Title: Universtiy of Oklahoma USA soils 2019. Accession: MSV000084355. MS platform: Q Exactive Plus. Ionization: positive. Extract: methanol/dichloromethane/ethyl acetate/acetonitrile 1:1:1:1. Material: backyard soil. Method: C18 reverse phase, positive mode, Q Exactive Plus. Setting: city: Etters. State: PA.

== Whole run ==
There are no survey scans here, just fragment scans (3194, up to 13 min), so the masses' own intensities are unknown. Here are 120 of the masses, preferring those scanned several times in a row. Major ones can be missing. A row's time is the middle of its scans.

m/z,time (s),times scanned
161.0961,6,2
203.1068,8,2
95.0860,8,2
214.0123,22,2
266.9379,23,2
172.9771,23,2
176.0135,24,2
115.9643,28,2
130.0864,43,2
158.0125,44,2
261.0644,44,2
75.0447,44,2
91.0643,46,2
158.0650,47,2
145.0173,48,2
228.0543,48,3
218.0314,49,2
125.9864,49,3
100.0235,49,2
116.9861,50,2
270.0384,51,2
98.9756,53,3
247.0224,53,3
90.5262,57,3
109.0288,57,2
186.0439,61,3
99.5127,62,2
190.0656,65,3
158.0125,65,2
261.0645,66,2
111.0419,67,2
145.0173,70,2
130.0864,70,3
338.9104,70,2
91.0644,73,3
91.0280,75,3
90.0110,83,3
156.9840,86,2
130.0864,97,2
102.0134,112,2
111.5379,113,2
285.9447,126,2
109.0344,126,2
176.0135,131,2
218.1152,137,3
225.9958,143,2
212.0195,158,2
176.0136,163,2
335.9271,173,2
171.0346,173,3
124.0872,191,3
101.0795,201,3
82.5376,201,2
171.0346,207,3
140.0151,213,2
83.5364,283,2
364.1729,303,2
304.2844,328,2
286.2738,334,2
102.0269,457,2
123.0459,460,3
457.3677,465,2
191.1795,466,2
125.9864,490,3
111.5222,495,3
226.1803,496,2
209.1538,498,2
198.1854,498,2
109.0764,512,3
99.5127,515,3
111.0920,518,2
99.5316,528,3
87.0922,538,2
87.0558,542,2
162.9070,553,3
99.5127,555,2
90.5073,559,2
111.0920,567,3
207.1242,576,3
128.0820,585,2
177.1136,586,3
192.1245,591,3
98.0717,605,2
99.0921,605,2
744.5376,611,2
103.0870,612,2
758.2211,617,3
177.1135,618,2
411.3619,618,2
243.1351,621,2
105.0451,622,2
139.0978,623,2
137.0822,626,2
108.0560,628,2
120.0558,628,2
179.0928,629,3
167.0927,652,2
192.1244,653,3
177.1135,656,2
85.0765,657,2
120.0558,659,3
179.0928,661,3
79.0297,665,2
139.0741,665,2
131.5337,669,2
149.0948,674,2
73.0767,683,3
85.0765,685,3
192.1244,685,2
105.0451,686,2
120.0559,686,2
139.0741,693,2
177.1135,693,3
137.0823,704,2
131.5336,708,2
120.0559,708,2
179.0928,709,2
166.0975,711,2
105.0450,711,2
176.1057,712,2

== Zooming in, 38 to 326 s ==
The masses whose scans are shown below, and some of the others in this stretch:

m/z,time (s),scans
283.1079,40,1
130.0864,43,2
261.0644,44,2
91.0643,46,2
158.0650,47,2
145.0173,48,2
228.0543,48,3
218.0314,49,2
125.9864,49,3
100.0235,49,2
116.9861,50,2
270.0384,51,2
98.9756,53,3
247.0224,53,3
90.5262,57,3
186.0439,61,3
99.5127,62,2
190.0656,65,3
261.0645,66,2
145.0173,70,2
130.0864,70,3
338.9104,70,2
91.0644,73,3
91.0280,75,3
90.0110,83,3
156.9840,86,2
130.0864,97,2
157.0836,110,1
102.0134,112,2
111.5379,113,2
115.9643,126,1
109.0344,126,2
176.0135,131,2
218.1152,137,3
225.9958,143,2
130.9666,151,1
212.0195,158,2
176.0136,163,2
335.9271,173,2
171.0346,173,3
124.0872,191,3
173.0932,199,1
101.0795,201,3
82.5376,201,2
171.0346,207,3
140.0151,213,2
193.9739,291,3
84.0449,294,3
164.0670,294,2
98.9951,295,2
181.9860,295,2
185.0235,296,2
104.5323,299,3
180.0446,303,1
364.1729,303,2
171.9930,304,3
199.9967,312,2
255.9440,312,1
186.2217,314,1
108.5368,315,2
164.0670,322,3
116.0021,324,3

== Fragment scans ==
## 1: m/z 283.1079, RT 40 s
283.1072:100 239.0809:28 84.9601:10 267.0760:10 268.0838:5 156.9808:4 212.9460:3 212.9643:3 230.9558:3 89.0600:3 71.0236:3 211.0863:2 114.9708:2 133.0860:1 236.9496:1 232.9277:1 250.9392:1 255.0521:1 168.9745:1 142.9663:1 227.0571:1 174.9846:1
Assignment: Tentative composition C16H15N2O3+.
Possible structures for C16H14N2O3 [M+H]+ (probability): COc1cc2c3ccnc4c3n(c2cc1OC)C(=O)CC4, p=0.13; none of these, p=0.87
Annotated peaks: m/z 283.1072 C16H15N2O3+ precursor; m/z 268.0838 C15H12N2O3+•; m/z 267.0760 C15H11N2O3+ (CH4 lost); m/z 239.0809 C14H11N2O2+ (C2H4O lost); m/z 211.0863 C13H11N2O+ (C3H4O2 lost); m/z 71.0236 C2H3N2O+

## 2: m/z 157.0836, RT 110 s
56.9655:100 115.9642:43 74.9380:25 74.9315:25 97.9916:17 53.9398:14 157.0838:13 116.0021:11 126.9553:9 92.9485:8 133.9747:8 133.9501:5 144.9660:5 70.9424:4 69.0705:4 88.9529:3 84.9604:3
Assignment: Tentative composition C6H14NaO3+. This spectrum alone may not be enough to confirm it. Much of the strong signal is not assigned to this ion.

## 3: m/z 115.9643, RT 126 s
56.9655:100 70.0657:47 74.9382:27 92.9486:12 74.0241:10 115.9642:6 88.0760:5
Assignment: Likely nickel adduct ion: NiC2H4NO+.

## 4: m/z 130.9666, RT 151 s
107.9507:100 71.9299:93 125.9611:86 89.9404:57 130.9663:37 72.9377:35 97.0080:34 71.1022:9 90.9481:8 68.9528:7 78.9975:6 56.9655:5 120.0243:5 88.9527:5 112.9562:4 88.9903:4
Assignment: Reads as inorganic or metal-containing ion.

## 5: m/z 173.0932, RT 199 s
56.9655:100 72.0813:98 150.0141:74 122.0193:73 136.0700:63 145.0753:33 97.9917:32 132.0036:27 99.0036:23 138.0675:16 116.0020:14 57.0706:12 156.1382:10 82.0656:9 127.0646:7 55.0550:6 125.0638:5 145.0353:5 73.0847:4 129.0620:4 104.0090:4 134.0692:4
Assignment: Small ions: 82.0656 C5H8N+, 72.0813 C4H10N+, 57.0706 C4H9+, 55.0550 C4H7+. No formula scored well. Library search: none.

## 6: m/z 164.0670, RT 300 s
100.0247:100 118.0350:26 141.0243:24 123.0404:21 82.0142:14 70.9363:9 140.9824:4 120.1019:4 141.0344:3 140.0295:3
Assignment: Likely magnesium adduct ion: MgC6H10N3O+.

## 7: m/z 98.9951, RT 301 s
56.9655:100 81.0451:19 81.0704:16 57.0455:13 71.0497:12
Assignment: Reads as inorganic or metal-containing ion. This scan alone may not settle the call.

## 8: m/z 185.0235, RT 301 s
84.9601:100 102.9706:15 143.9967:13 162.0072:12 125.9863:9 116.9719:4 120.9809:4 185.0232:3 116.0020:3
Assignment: Likely calcium adduct ion: CaC5H9N2O3+.

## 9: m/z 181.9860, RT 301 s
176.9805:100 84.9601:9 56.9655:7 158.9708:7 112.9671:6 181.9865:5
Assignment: Reads as inorganic or metal-containing ion.

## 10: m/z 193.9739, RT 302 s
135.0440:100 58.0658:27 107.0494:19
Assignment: No formula scored well. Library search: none.

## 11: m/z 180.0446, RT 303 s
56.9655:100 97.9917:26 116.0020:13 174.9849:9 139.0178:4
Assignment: Likely calcium adduct ion: CaC6H10N3O+.

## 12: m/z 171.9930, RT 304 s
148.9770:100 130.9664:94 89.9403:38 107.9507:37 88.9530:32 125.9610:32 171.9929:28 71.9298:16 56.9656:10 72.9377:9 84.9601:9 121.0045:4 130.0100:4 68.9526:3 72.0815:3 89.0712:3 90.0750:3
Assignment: Reads as inorganic or metal-containing ion.

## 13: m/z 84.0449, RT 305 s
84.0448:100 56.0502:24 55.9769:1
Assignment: Likely formula C4H5NO ([M+H]+, ion C4H6NO+). This scan alone may not settle the call.
Annotated peaks: m/z 84.0448 C4H6NO+ precursor; m/z 56.0502 C3H6N+ (CO lost)

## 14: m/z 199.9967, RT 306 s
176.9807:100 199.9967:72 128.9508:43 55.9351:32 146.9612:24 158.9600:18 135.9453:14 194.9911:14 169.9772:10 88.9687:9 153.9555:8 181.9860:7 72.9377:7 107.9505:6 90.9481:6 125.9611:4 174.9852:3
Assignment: Reads as inorganic or metal-containing ion.

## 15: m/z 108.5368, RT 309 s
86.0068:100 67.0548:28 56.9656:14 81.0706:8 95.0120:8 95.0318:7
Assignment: No formula scored well. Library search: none.

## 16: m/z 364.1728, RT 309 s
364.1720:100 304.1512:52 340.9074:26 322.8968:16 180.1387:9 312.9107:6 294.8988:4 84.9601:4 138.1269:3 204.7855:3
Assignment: Tentative composition C17H27NNaO6+.
Annotated peaks: m/z 364.1720 C17H27NNaO6+ precursor; m/z 304.1512 C15H23NNaO4+ (C2H4O2 lost); m/z 180.1387 C11H18NO+

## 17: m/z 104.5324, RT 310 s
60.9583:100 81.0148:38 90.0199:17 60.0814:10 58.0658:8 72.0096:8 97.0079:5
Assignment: No formula scored well. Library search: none.

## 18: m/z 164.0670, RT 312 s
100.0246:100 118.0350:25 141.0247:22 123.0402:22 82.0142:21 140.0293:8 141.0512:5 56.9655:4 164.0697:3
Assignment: Likely magnesium adduct ion: MgC6H10N3O+.

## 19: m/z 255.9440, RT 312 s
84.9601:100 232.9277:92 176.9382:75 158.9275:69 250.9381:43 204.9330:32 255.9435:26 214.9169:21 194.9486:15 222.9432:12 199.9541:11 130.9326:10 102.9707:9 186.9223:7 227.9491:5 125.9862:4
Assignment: Reads as inorganic or metal-containing ion.

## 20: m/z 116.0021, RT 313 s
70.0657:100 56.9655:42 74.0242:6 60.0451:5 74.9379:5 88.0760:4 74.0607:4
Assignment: No formula scored well. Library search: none.

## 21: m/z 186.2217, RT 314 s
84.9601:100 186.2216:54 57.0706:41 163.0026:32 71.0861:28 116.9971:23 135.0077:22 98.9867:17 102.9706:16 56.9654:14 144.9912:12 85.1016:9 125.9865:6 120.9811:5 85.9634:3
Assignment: Tentative composition C12H28N+. This spectrum alone may not be enough to confirm it. Much of the strong signal is not assigned to this ion.

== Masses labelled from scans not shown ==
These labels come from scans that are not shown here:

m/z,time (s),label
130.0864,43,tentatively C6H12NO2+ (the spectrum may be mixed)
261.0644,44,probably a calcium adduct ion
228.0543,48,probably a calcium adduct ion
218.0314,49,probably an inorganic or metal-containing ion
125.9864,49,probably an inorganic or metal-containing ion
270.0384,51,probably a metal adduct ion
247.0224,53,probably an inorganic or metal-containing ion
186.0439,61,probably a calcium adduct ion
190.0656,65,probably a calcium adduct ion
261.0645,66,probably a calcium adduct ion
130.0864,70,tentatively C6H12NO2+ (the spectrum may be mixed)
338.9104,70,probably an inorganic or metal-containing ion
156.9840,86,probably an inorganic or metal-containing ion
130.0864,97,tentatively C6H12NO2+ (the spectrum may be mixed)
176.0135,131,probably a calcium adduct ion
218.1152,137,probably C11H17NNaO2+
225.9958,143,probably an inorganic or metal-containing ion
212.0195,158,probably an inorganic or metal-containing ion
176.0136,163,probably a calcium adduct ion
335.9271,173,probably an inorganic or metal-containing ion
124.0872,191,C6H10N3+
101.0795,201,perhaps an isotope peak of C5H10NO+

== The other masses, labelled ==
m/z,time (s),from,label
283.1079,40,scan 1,tentatively C16H15N2O3+
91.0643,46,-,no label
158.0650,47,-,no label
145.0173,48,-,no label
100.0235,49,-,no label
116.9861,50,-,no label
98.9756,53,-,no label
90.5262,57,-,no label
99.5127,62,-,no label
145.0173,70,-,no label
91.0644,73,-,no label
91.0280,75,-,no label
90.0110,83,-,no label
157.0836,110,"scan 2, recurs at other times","tentatively C6H14NaO3+ (the spectrum may be mixed) (perhaps background, or a peak's tail)"
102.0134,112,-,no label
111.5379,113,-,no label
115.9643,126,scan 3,probably a nickel adduct ion
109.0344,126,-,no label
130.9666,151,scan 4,probably an inorganic or metal-containing ion
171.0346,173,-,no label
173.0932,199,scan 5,no label
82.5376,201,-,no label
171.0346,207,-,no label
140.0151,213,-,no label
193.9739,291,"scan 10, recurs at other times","no label (perhaps background, or a peak's tail)"
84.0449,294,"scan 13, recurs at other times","probably C4H5NO [M+H]+ (perhaps background, or a peak's tail)"
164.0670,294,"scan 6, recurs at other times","probably a magnesium adduct ion (perhaps background, or a peak's tail)"
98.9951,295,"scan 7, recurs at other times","probably an inorganic or metal-containing ion (perhaps background, or a peak's tail)"
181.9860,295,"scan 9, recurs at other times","probably an inorganic or metal-containing ion (perhaps background, or a peak's tail)"
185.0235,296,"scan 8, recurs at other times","probably a calcium adduct ion (perhaps background, or a peak's tail)"
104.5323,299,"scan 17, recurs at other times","no label (perhaps background, or a peak's tail)"
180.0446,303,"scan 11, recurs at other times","probably a calcium adduct ion (perhaps background, or a peak's tail)"
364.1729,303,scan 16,tentatively C17H27NNaO6+
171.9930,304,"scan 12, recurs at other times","probably an inorganic or metal-containing ion (perhaps background, or a peak's tail)"
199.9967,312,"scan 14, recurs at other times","probably an inorganic or metal-containing ion (perhaps background, or a peak's tail)"
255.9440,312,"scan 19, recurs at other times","probably an inorganic or metal-containing ion (perhaps background, or a peak's tail)"
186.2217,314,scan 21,tentatively C12H28N+ (the spectrum may be mixed)
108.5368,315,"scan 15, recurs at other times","no label (perhaps background, or a peak's tail)"
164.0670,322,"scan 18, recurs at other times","probably a magnesium adduct ion (perhaps background, or a peak's tail)"
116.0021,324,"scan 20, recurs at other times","no label (perhaps background, or a peak's tail)"